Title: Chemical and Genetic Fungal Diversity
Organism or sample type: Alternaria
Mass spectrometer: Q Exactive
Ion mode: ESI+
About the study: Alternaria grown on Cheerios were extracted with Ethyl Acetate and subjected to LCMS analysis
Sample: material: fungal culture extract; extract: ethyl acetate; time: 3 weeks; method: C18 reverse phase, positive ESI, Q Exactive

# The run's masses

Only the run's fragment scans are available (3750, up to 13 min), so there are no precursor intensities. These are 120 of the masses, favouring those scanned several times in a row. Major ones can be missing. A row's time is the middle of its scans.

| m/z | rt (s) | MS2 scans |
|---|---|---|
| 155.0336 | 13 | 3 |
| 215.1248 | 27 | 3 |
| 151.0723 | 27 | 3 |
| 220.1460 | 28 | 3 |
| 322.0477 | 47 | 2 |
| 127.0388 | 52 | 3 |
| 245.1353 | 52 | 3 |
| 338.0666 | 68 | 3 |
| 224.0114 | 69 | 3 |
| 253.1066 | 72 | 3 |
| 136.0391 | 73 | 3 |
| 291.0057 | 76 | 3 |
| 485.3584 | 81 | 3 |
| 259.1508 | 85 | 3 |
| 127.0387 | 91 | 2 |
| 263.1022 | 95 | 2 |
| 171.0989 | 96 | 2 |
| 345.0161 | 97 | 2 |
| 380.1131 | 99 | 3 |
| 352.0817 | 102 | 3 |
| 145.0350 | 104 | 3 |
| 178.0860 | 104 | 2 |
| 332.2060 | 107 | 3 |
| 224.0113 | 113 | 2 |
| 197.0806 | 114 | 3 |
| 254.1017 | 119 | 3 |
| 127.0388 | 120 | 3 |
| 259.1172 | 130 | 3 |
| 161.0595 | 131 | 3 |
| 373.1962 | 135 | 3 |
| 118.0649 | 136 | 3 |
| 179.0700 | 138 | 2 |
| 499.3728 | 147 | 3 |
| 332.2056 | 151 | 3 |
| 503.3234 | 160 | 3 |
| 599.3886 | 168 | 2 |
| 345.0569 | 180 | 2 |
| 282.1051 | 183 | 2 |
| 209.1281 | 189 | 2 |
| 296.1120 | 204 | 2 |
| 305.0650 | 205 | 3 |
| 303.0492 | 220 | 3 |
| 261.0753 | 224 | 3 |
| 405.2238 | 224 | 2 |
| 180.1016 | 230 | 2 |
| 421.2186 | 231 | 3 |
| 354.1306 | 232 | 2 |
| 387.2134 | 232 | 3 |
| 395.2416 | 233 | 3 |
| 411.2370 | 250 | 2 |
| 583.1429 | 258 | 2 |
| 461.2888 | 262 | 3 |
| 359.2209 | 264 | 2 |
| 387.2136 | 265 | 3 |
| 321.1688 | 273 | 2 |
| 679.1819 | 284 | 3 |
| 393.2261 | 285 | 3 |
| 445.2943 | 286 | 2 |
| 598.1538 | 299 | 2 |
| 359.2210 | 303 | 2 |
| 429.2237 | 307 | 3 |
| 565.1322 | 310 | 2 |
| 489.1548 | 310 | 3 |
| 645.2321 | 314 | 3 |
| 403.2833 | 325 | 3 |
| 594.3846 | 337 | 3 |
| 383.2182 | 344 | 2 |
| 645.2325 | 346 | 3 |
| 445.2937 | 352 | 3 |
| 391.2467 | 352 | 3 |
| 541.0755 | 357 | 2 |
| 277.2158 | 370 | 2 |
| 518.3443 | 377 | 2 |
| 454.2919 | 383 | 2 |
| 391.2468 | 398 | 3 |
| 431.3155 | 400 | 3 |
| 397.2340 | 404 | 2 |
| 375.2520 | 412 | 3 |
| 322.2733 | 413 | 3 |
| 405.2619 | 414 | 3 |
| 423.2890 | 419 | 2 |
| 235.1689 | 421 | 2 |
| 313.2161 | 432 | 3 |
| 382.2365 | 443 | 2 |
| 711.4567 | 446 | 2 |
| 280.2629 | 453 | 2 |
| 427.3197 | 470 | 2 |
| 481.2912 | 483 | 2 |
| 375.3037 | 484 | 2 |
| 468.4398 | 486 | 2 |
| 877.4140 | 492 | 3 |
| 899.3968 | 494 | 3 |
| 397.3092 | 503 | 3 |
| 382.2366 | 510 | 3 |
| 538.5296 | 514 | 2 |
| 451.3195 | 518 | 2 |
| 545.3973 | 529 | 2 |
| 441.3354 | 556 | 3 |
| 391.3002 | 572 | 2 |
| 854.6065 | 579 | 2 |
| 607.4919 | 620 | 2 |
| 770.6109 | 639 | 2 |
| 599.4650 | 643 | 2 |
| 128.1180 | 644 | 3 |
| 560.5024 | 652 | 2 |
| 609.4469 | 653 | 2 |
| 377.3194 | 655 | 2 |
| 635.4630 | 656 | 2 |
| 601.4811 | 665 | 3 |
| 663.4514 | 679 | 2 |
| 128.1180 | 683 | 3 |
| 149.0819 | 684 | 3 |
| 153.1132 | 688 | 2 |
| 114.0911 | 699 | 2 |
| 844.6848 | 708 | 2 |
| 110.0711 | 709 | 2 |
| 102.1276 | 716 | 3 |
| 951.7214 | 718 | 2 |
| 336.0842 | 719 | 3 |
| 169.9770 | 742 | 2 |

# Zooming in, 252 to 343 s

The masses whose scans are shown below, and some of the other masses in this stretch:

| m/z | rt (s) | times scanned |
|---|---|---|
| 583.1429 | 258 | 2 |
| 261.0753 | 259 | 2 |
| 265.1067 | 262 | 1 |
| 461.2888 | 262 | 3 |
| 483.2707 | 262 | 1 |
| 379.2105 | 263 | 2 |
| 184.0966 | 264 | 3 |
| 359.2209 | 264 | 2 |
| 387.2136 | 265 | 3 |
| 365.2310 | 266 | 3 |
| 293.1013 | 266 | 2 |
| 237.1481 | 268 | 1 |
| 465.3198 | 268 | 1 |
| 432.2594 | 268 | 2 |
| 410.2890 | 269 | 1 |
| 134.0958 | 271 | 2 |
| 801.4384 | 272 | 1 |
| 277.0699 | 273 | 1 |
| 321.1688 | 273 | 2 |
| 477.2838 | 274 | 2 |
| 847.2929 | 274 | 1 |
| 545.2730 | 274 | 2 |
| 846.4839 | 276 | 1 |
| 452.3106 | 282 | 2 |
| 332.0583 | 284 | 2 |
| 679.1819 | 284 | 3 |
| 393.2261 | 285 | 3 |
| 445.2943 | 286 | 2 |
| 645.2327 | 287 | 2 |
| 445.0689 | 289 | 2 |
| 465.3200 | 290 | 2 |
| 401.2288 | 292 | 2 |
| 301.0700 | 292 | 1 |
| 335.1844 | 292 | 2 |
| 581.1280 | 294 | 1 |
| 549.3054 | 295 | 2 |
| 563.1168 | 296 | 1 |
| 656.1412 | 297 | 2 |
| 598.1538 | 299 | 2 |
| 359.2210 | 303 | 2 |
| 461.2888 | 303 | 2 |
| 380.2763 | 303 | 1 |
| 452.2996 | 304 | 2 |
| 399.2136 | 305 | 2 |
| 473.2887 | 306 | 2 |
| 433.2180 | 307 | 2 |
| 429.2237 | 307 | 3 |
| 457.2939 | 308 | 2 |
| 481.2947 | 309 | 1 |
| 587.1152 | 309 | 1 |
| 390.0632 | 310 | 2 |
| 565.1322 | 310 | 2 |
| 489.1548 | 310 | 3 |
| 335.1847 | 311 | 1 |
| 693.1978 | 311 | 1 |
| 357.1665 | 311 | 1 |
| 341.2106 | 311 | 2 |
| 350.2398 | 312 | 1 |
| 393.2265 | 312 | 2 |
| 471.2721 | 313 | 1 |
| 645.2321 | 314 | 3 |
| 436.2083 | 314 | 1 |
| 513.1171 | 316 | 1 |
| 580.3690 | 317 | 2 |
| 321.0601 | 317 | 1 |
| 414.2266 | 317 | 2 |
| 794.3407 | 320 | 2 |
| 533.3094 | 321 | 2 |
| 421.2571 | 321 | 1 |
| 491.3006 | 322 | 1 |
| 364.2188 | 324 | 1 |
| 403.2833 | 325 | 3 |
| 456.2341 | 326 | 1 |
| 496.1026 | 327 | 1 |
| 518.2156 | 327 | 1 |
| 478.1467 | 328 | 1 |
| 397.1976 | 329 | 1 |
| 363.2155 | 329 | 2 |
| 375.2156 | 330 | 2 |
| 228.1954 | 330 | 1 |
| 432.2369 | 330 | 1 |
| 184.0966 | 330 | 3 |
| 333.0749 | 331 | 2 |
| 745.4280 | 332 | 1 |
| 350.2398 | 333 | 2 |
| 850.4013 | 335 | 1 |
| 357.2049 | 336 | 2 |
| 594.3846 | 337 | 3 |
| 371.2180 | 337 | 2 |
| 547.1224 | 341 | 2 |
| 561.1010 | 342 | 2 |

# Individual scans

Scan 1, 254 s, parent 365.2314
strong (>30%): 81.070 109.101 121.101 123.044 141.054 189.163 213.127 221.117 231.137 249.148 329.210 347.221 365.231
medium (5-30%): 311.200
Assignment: Ion formula C21H33O5+; adduct and structure open.
Peak formulas, by exact mass:
81.070 C6H9+
109.101 C8H13+
123.044 C7H7O2+
141.054 C7H9O3+
189.163 C14H21+
221.117 C13H17O3+
231.137 C15H19O2+
249.148 C15H21O3+
311.200 C21H27O2+ loss of 3 H2O
329.210 C21H29O3+ loss of 2 H2O
347.221 C21H31O4+ loss of H2O
365.231 precursor

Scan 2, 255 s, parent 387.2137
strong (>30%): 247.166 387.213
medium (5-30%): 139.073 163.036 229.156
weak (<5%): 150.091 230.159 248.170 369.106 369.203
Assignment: Ion C21H32NaO5+, likely [M+Na]+ of C21H32O5; structure open.
Ranked candidates for C21H32O5 [M+Na]+:
Tricycloalternarene E, CC(CO)CCCC(C)C1=CCC2(C)OC3=C(CC12O)C(=O)C(O)CC3 4%
Tricycloalternarene 6a, CC(CCC(O)C(C)(C)O)C1=CCC2(C)OC3=C(CC12)C(=O)CCC3O 3%
Tricycloalternarene 6b, CC(CCC(O)C(C)(C)O)C1=CCC2(C)OC3=C(CC12)C(=O)C(O)CC3 3%
not listed 90%
Peak formulas, by exact mass:
139.073 C6H12NaO2+
163.036 C7H8NaO3+
229.156 C14H22NaO+
247.166 C14H24NaO2+
387.213 precursor

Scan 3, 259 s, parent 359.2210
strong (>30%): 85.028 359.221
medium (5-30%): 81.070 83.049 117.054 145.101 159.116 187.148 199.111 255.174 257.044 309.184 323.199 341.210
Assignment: Ion formula C22H31O4+; adduct and structure open.
Peak formulas, by exact mass:
81.070 C6H9+
83.049 C5H7O+
85.028 C4H5O2+
117.054 C5H9O3+
145.101 C11H13+
159.116 C12H15+
187.148 C14H19+
199.111 C14H15O+
255.174 C18H23O+
309.184 C21H25O2+
323.199 C22H27O2+ loss of 2 H2O
341.210 C22H29O3+ loss of H2O
359.221 precursor

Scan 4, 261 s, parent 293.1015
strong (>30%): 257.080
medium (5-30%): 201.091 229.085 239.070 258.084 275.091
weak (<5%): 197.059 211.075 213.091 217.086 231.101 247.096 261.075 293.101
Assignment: Neutral formula C15H16O6 ([M+H]+); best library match Altenuene, SMILES COc1cc(O)c2c(c1)C1=CC(O)C(O)CC1(C)OC2=O.
Peak formulas, by exact mass:
197.059 C13H9O2+
201.091 C13H13O2+ loss of C2H4O4
211.075 C14H11O2+
213.091 C14H13O2+ loss of CH4O4
229.085 C14H13O3+ loss of CH2O2 + H2O
231.101 C14H15O3+ loss of CH2O3
239.070 C15H11O3+ loss of 3 H2O
247.096 C14H15O4+ loss of CH2O2
257.080 C15H13O4+ loss of 2 H2O
275.091 C15H15O5+ loss of H2O
293.101 precursor

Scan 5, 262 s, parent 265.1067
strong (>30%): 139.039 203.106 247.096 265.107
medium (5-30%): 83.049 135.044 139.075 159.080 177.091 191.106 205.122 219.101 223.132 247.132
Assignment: Ion formula C14H17O5+; adduct and structure open.
Peak formulas, by exact mass:
83.049 C5H7O+
135.044 C8H7O2+
139.039 C7H7O3+
139.075 C8H11O2+
159.080 C11H11O+
177.091 C11H13O2+ loss of C3H4O3
191.106 C12H15O2+ loss of C2H2O3
203.106 C13H15O2+ loss of CH2O3
219.101 C13H15O3+ loss of CH2O2
247.096 C14H15O4+ loss of H2O
265.107 precursor

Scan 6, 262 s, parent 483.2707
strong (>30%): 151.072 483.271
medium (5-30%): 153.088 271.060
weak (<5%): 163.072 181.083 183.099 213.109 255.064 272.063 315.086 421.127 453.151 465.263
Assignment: Ion formula C27H40NaO6+; adduct and structure open. This ion alone may not settle the call.
Peak formulas, by exact mass:
151.072 C7H12NaO2+
153.088 C7H14NaO2+
163.072 C8H12NaO2+
181.083 C8H14NaO3+
183.099 C8H16NaO3+
213.109 C9H18NaO4+
255.064 C15H11O4+
483.271 precursor

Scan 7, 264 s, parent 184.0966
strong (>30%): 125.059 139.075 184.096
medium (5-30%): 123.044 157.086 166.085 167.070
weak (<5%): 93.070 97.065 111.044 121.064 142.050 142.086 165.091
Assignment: Ion C9H14NO3+, likely [M+H]+ of C9H13NO3; structure open.
Ranked candidates for C9H13NO3 [M+H]+:
3-Aipta, CC(=O)C1=C(O)C(C(C)C)NC1=O 15%
not listed 85%
Peak formulas, by exact mass:
93.070 C7H9+ loss of C2H5NO3
97.065 C6H9O+ loss of C3H5NO2
111.044 C6H7O2+ loss of C3H7NO
121.064 C8H9O+ loss of CH5NO2
123.044 C7H7O2+ loss of C2H7NO
125.059 C7H9O2+ loss of C2H5NO
139.075 C8H11O2+ loss of CH3NO
142.050 C6H8NO3+ loss of C3H6
142.086 C7H12NO2+ loss of C2H2O
157.086 C8H13O3+ loss of HCN
166.085 C9H12NO2+ loss of H2O
167.070 C9H11O3+ loss of NH3
184.096 precursor

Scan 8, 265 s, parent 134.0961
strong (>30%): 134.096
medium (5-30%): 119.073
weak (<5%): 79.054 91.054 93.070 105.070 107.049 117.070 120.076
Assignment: Ion formula C9H12N+; adduct and structure open.
Peak formulas, by exact mass:
79.054 C6H7+ loss of C3H5N
93.070 C7H9+ loss of C2H3N
105.070 C8H9+ loss of CH3N
117.070 C9H9+ loss of NH3
119.073 C8H9N+•
134.096 precursor

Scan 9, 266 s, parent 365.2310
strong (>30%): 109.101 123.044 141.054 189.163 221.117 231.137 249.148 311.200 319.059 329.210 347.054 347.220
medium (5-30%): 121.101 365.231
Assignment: Ion formula C21H33O5+; adduct and structure open.
Peak formulas, by exact mass:
109.101 C8H13+
123.044 C7H7O2+
141.054 C7H9O3+
189.163 C14H21+
221.117 C13H17O3+
231.137 C15H19O2+
249.148 C15H21O3+
311.200 C21H27O2+ loss of 3 H2O
329.210 C21H29O3+ loss of 2 H2O
347.220 C21H31O4+ loss of H2O
365.231 precursor

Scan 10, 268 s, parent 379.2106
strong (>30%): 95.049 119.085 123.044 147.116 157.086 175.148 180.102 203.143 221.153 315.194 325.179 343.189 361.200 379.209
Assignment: Ion formula C21H31O6+; adduct and structure open.
Peak formulas, by exact mass:
95.049 C6H7O+
119.085 C9H11+
123.044 C7H7O2+
147.116 C11H15+
157.086 C8H13O3+
175.148 C13H19+
203.143 C14H19O+
221.153 C14H21O2+
315.194 C20H27O3+ loss of CH2O2 + H2O
325.179 C21H25O3+ loss of 3 H2O
343.189 C21H27O4+ loss of 2 H2O
361.200 C21H29O5+ loss of H2O
379.209 precursor

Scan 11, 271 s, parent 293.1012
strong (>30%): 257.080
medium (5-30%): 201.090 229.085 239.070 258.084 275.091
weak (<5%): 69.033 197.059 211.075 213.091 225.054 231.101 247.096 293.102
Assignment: C15H16O6, seen as [M+H]+. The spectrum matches Altenuene, COc1cc(O)c2c(c1)C1=CC(O)C(O)CC1(C)OC2=O (MSI level 2).
Peak formulas, by exact mass:
197.059 C13H9O2+
201.090 C13H13O2+ loss of C2H4O4
211.075 C14H11O2+
213.091 C14H13O2+ loss of CH4O4
225.054 C14H9O3+
229.085 C14H13O3+ loss of CH2O2 + H2O
231.101 C14H15O3+ loss of CH2O3
239.070 C15H11O3+ loss of 3 H2O
247.096 C14H15O4+ loss of CH2O2
257.080 C15H13O4+ loss of 2 H2O
275.091 C15H15O5+ loss of H2O
293.102 precursor

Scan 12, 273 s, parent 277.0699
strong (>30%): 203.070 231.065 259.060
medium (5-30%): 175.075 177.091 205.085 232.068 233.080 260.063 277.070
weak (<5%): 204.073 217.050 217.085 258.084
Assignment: Ion C14H13O6+, likely [M+H]+ of C14H12O6; structure open.
Peak formulas, by exact mass:
175.075 C11H11O2+
177.091 C11H13O2+ loss of C3O4
203.070 C12H11O3+ loss of C2H2O3
205.085 C12H13O3+ loss of C2O3
231.065 C13H11O4+ loss of CH2O2
233.080 C13H13O4+ loss of CO2
259.060 C14H11O5+ loss of H2O
277.070 precursor

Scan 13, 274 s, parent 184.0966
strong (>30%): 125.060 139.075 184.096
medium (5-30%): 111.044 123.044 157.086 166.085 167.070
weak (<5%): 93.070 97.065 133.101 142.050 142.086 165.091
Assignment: Ion C9H14NO3+, likely [M+H]+ of C9H13NO3; structure open.
Ranked candidates for C9H13NO3 [M+H]+:
3-Aipta, CC(=O)C1=C(O)C(C(C)C)NC1=O 15%
not listed 85%
Peak formulas, by exact mass:
93.070 C7H9+ loss of C2H5NO3
97.065 C6H9O+ loss of C3H5NO2
111.044 C6H7O2+ loss of C3H7NO
123.044 C7H7O2+ loss of C2H7NO
125.060 C7H9O2+ loss of C2H5NO
139.075 C8H11O2+ loss of CH3NO
142.050 C6H8NO3+ loss of C3H6
142.086 C7H12NO2+ loss of C2H2O
157.086 C8H13O3+ loss of HCN
166.085 C9H12NO2+ loss of H2O
167.070 C9H11O3+ loss of NH3
184.096 precursor

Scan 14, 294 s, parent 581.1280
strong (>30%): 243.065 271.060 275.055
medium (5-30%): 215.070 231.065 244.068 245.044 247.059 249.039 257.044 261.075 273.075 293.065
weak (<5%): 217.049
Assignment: Ion formula probably C29H25O13+.
Peak formulas, by exact mass:
215.070 C13H11O3+
217.049 C12H9O4+
231.065 C13H11O4+
243.065 C14H11O4+
245.044 C13H9O5+
247.059 C13H11O5+
249.039 C12H9O6+
257.044 C14H9O5+
261.075 C14H13O5+
271.060 C15H11O5+
273.075 C15H13O5+
275.055 C14H11O6+
293.065 C14H13O7+

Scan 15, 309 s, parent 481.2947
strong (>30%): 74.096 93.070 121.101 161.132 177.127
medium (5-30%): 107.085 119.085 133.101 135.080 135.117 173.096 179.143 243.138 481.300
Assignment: Ion formula probably C30H41O5+.
Peak formulas, by exact mass:
93.070 C7H9+
107.085 C8H11+
119.085 C9H11+
133.101 C10H13+
135.080 C9H11O+
135.117 C10H15+
161.132 C12H17+
173.096 C12H13O+
177.127 C12H17O+
179.143 C12H19O+
243.138 C16H19O2+

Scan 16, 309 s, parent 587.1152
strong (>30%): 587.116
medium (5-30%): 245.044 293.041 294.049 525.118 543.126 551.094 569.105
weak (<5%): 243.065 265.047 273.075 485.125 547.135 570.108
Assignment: Ion C29H24NaO12+, likely [M+Na]+ of C29H24O12; structure open.
Peak formulas, by exact mass:
243.065 C14H11O4+
245.044 C13H9O5+
265.047 C14H10NaO4+
273.075 C15H13O5+
293.041 C15H10NaO5+
294.049 C15H11NaO5+•
543.126 C28H24NaO10+ loss of CO2
569.105 C29H22NaO11+ loss of H2O
587.116 precursor

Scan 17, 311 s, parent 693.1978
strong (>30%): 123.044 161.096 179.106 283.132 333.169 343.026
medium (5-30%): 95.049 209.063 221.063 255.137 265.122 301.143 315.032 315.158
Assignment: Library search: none. Candidate ion formulas, none certain: C30H38NaO17+, score 0.28. Small ions: 123.044 C7H7O2+, 95.049 C6H7O+.

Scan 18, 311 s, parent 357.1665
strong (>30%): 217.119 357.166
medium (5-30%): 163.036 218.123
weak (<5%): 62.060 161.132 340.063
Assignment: Ion C19H26NaO5+, likely [M+Na]+ of C19H26O5; structure open.
Peak formulas, by exact mass:
163.036 C7H8NaO3+
217.119 C12H18NaO2+
357.166 precursor

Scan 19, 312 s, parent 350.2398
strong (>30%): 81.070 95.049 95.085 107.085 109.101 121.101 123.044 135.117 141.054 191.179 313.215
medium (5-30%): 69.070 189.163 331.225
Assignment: Ion C21H33O4+, likely [M+H]+ of C21H32O4; structure open. What was isolated is the M+1 isotope of that ion.

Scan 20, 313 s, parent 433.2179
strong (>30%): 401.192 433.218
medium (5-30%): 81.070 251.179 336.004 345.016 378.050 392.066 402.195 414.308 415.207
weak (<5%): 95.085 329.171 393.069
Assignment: Ion C22H34NaO7+, likely [M+Na]+ of C22H34O7; structure open.
Peak formulas, by exact mass:
81.070 C6H9+
95.085 C7H11+
251.179 C19H23+
329.171 C18H26NaO4+
401.192 C21H30NaO6+ loss of CH4O
415.207 C22H32NaO6+ loss of H2O
433.218 precursor

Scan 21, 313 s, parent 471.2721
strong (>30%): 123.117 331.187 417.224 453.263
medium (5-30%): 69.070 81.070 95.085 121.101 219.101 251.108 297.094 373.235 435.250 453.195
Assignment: Ion formula C28H39O6+; adduct and structure open.
Peak formulas, by exact mass:
69.070 C5H9+
81.070 C6H9+
95.085 C7H11+
123.117 C9H15+
219.101 C13H15O3+
453.263 C28H37O5+ loss of H2O

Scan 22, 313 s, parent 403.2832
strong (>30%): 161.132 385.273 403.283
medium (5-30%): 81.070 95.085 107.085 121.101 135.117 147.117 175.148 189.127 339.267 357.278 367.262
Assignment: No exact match. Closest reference: Deoxycholic acid, CC(CCC(=O)O)C1CCC2C3CCC4CC(O)CCC4(C)C3CC(O)C12C ([M+H-H2O]+ 375.2894), shifted by +27.9949 (+CO). Ion formula C25H39O4+. The scaffold is a hypothesis.
Peak formulas, by exact mass:
81.070 C6H9+
95.085 C7H11+
107.085 C8H11+
135.117 C10H15+
147.117 C11H15+
161.132 C12H17+
175.148 C13H19+
189.127 C13H17O+
339.267 C24H35O+ loss of CH2O2 + H2O
357.278 C24H37O2+ loss of CH2O2
367.262 C25H35O2+ loss of 2 H2O
385.273 C25H37O3+ loss of H2O
403.283 precursor

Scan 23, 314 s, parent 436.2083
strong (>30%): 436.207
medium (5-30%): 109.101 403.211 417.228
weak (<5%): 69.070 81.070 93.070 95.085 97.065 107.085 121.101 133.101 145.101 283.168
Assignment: Ion formula probably C24H31NNaO5+. This ion alone may not settle the call.
Peak formulas, by exact mass:
69.070 C5H9+
81.070 C6H9+
93.070 C7H9+
95.085 C7H11+
97.065 C6H9O+
107.085 C8H11+
109.101 C8H13+
133.101 C10H13+
145.101 C11H13+
283.168 C19H23O2+
436.207 precursor

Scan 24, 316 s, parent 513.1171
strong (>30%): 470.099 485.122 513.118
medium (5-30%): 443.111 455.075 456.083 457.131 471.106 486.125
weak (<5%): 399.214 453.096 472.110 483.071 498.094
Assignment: Ion formula probably C29H21O9+.
Peak formulas, by exact mass:
443.111 C26H19O7+ loss of C3H2O2
453.096 C27H17O7+ loss of C2H4O2
455.075 C26H15O8+ loss of C3H6O
470.099 C27H18O8+•
471.106 C27H19O8+ loss of C2H2O
483.071 C27H15O9+ loss of C2H6
485.122 C28H21O8+ loss of CO
513.118 precursor

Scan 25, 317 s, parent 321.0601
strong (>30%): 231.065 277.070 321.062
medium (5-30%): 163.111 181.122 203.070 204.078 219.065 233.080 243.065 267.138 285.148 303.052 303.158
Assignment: [M+H]+ of C15H12O8; a weak lead is alternarian acid, COc1cc(O)c(C(=O)O)c(-c2c(C)cc(C(=O)O)oc2=O)c1 or something close to it.
Ranked candidates for C15H12O8 [M+H]+:
alternarian acid, COc1cc(O)c(C(=O)O)c(-c2c(C)cc(C(=O)O)oc2=O)c1 10%
Alternatain B, COc1cc(O)c(C(=O)O)c(-c2cc(=O)oc(C(=O)O)c2C)c1 5%
not listed 85%
Peak formulas, by exact mass:
203.070 C12H11O3+
219.065 C12H11O4+
231.065 C13H11O4+ loss of C2H2O4
233.080 C13H13O4+ loss of C2O4
243.065 C14H11O4+ loss of CH2O4
277.070 C14H13O6+ loss of CO2
321.062 precursor

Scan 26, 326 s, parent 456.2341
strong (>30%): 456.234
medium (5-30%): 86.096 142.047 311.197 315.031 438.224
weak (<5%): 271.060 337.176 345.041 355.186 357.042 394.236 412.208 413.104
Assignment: Ion C24H35NNaO6+, likely [M+Na]+ of C24H35NO6; structure open.
Peak formulas, by exact mass:
86.096 C5H12N+
142.047 C4H9NNaO3+
311.197 C19H28NaO2+
337.176 C20H26NaO3+
355.186 C20H28NaO4+
412.208 C22H31NNaO5+ loss of C2H4O
438.224 C24H33NNaO5+ loss of H2O
456.234 precursor

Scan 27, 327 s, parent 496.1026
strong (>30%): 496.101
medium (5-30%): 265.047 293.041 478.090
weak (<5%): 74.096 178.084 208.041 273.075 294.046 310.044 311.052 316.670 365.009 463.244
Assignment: Level 4: C18H16F2N7O8+.
Peak formulas, by exact mass:
478.090 C18H14F2N7O7+ loss of H2O
496.101 precursor

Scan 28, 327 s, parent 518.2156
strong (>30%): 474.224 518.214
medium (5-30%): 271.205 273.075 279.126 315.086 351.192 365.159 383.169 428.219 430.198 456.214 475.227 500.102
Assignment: Ion C28H33NNaO7+, likely [M+Na]+ of C28H33NO7; structure open.
Peak formulas, by exact mass:
271.205 C19H27O+
273.075 C15H13O5+
315.086 C17H15O6+
351.192 C21H28NaO3+
365.159 C19H25O7+
428.219 C26H31NNaO3+ loss of C2H2O4
430.198 C25H29NNaO4+ loss of C3H4O3
456.214 C27H31NNaO4+ loss of CH2O3
474.224 C27H33NNaO5+ loss of CO2
518.214 precursor

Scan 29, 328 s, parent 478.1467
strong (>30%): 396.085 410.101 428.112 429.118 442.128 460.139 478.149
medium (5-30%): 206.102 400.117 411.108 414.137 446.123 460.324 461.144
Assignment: Ion C26H24NO8+, likely [M+H]+ of C26H23NO8; structure open.
Peak formulas, by exact mass:
396.085 C24H14NO5+
400.117 C24H18NO5+ loss of C2H6O3
410.101 C25H16NO5+
411.108 C22H19O8+ loss of C4H5N
428.112 C25H18NO6+
442.128 C26H20NO6+ loss of 2 H2O
446.123 C25H20NO7+ loss of CH4O
460.139 C26H22NO7+ loss of H2O
478.149 precursor

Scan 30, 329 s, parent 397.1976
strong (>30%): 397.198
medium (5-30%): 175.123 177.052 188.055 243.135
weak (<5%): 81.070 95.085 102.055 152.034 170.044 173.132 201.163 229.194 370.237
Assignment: Ion C22H30NaO5+, likely [M+Na]+ of C22H30O5; structure open.
Peak formulas, by exact mass:
81.070 C6H9+
95.085 C7H11+
173.132 C13H17+
177.052 C8H10NaO3+
201.163 C15H21+
229.194 C17H25+
243.135 C14H20NaO2+
397.198 precursor

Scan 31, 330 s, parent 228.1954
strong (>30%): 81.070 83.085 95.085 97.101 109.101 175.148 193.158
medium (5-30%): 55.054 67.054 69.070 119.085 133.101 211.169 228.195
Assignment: Ion formula C13H26NO2+; adduct and structure open.
Peak formulas, by exact mass:
55.054 C4H7+
67.054 C5H7+
69.070 C5H9+
81.070 C6H9+
83.085 C6H11+
95.085 C7H11+
97.101 C7H13+
109.101 C8H13+
119.085 C9H11+
133.101 C10H13+
175.148 C13H19+ loss of 2 H2O + NH3
193.158 C13H21O+ loss of H2O + NH3
211.169 C13H23O2+ loss of NH3
228.195 precursor

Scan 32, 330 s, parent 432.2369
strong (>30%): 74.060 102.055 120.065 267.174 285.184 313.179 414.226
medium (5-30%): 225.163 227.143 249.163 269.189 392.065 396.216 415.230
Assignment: Ion C24H34NO6+, likely [M+H]+ of C24H33NO6; structure open.
Peak formulas, by exact mass:
74.060 C3H8NO+
102.055 C4H8NO2+
120.065 C4H10NO3+
225.163 C17H21+
227.143 C16H19O+
249.163 C19H21+
267.174 C19H23O+
269.189 C19H25O+
285.184 C19H25O2+
313.179 C20H25O3+
396.216 C24H30NO4+ loss of 2 H2O
414.226 C24H32NO5+ loss of H2O

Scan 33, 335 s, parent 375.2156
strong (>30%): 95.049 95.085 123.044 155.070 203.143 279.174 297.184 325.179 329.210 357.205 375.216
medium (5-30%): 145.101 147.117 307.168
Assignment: Elutes with scan 30, and together they fit one molecule, C22H30O5, as [M+Na]+ there and [M+H]+ here. That would make the ion C22H31O5+.
Peak formulas, by exact mass:
95.049 C6H7O+
95.085 C7H11+
123.044 C7H7O2+
145.101 C11H13+
147.117 C11H15+
155.070 C8H11O3+
203.143 C14H19O+
279.174 C20H23O+
297.184 C20H25O2+ loss of C2H6O3
307.168 C21H23O2+
325.179 C21H25O3+
329.210 C21H29O3+ loss of CH2O2
357.205 C22H29O4+ loss of H2O
375.216 precursor

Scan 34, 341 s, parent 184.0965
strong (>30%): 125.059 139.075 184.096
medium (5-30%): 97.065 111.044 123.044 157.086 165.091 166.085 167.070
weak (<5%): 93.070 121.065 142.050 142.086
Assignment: Ion C9H14NO3+, likely [M+H]+ of C9H13NO3; structure open.
Ranked candidates for C9H13NO3 [M+H]+:
3-Aipta, CC(=O)C1=C(O)C(C(C)C)NC1=O 15%
not listed 85%
Peak formulas, by exact mass:
93.070 C7H9+ loss of C2H5NO3
97.065 C6H9O+ loss of C3H5NO2
111.044 C6H7O2+ loss of C3H7NO
121.065 C8H9O+ loss of CH5NO2
123.044 C7H7O2+ loss of C2H7NO
125.059 C7H9O2+ loss of C2H5NO
139.075 C8H11O2+ loss of CH3NO
142.050 C6H8NO3+ loss of C3H6
142.086 C7H12NO2+ loss of C2H2O
157.086 C8H13O3+ loss of HCN
166.085 C9H12NO2+ loss of H2O
167.070 C9H11O3+ loss of NH3
184.096 precursor

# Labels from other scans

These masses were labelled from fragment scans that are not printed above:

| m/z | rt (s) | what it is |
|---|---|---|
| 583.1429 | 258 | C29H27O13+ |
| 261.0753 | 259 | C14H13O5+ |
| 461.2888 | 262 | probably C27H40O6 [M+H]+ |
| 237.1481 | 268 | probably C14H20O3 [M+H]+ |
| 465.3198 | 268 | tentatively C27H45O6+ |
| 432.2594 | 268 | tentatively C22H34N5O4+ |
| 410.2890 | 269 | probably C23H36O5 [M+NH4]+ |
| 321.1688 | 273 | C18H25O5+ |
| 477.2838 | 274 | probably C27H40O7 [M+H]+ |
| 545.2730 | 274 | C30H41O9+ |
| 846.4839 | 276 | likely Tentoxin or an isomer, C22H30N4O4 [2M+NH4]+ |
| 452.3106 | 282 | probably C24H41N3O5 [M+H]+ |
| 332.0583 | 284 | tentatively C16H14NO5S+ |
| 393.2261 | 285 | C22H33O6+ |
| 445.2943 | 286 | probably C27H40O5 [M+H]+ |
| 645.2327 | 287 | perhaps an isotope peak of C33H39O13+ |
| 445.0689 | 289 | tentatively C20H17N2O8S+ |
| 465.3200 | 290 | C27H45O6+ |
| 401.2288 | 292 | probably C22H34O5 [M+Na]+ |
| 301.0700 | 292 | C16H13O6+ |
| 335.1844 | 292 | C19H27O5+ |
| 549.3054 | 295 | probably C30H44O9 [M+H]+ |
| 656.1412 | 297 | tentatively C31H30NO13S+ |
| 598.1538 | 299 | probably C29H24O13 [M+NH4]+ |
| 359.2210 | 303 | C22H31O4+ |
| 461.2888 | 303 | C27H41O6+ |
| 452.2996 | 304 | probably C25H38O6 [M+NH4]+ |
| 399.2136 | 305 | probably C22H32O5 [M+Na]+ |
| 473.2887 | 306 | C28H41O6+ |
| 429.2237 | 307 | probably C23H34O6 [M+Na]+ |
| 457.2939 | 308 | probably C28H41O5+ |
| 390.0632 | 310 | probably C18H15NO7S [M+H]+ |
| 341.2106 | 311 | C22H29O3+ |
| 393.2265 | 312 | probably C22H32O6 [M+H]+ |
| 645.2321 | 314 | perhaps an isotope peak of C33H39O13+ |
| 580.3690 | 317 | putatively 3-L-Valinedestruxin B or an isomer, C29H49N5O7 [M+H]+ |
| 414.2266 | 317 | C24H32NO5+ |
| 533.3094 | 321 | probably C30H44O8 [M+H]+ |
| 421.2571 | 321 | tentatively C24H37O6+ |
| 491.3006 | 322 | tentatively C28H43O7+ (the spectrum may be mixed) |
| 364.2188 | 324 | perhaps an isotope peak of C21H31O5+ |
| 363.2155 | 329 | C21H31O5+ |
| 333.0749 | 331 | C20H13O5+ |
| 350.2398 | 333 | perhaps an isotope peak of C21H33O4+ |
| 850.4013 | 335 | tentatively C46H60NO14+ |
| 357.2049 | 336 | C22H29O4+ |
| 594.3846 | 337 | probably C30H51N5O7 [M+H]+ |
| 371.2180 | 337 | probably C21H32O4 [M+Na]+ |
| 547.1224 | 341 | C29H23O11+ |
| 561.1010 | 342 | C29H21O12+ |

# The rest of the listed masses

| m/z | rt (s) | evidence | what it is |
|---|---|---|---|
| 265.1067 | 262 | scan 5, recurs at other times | C14H17O5+ (perhaps background, or a peak's tail) |
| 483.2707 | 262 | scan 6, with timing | probably [M+Na]+ of the molecule that gives 461.2888 (C27H40O6) |
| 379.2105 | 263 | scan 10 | C21H31O6+ |
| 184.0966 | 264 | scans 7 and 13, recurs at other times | probably C9H13NO3 [M+H]+ (perhaps background, or a peak's tail) |
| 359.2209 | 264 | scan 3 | C22H31O4+ |
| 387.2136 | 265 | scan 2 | probably C21H32O5 [M+Na]+ |
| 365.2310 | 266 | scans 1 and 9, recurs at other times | C21H33O5+ (perhaps background, or a peak's tail) |
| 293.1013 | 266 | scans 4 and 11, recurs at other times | putatively Altenuene, C15H16O6 [M+H]+ (perhaps background, or a peak's tail) |
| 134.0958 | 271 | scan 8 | C9H12N+ |
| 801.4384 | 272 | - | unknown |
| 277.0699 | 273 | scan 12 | probably C14H12O6 [M+H]+ |
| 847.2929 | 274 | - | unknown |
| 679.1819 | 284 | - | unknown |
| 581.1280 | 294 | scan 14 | tentatively C29H25O13+ |
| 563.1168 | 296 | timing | probably [M+H-H2O]+ of the molecule that gives 598.1538 (C29H24O13) |
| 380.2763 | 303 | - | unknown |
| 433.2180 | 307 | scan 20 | probably C22H34O7 [M+Na]+ |
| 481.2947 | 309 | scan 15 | tentatively C30H41O5+ |
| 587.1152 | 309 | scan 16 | probably C29H24O12 [M+Na]+ |
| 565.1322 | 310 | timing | probably [M+H]+ of the molecule that gives 587.1152 (C29H24O12) |
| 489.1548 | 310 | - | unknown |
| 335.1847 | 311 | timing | probably [M+H]+ of the molecule that gives 357.1665 (C19H26O5) |
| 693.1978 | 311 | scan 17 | unknown |
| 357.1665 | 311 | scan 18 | probably C19H26O5 [M+Na]+ |
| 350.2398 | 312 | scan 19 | perhaps an isotope peak of C21H33O4+ |
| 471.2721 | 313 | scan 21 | C28H39O6+ |
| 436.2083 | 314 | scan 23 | tentatively C24H31NNaO5+ |
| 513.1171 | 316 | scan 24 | tentatively C29H21O9+ |
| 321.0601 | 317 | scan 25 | tentatively alternarian acid or an isomer, C15H12O8 [M+H]+ |
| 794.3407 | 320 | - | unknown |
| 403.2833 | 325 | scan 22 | C25H39O4+ |
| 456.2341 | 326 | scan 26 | probably C24H35NO6 [M+Na]+ |
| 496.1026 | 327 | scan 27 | C18H16F2N7O8+ |
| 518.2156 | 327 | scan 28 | probably C28H33NO7 [M+Na]+ |
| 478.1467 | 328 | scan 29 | probably C26H23NO8 [M+H]+ |
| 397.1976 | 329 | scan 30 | probably C22H30O5 [M+Na]+ |
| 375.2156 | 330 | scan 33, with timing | probably [M+H]+ of the molecule that gives 397.1976 (C22H30O5) |
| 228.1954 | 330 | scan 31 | C13H26NO2+ |
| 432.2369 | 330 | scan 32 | probably C24H33NO6 [M+H]+ |
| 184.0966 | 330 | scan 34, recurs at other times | probably C9H13NO3 [M+H]+ (perhaps background, or a peak's tail) |
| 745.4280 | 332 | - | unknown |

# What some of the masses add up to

- At 262 s, 2 masses probably come from one molecule, C27H40O6: 461.2888 [M+H]+ and 483.2707 [M+Na]+.
- At 299 s, 2 masses probably come from one molecule, C29H24O13: 598.1538 [M+NH4]+ and 563.1168 [M+H-H2O]+.
- At 309 s, 2 masses probably come from one molecule, C29H24O12: 587.1152 [M+Na]+ and 565.1322 [M+H]+.
- At 311 s, 2 masses probably come from one molecule, C19H26O5: 357.1665 [M+Na]+ and 335.1847 [M+H]+.
- At 329 s, 2 masses probably come from one molecule, C22H30O5: 397.1976 [M+Na]+ and 375.2156 [M+H]+.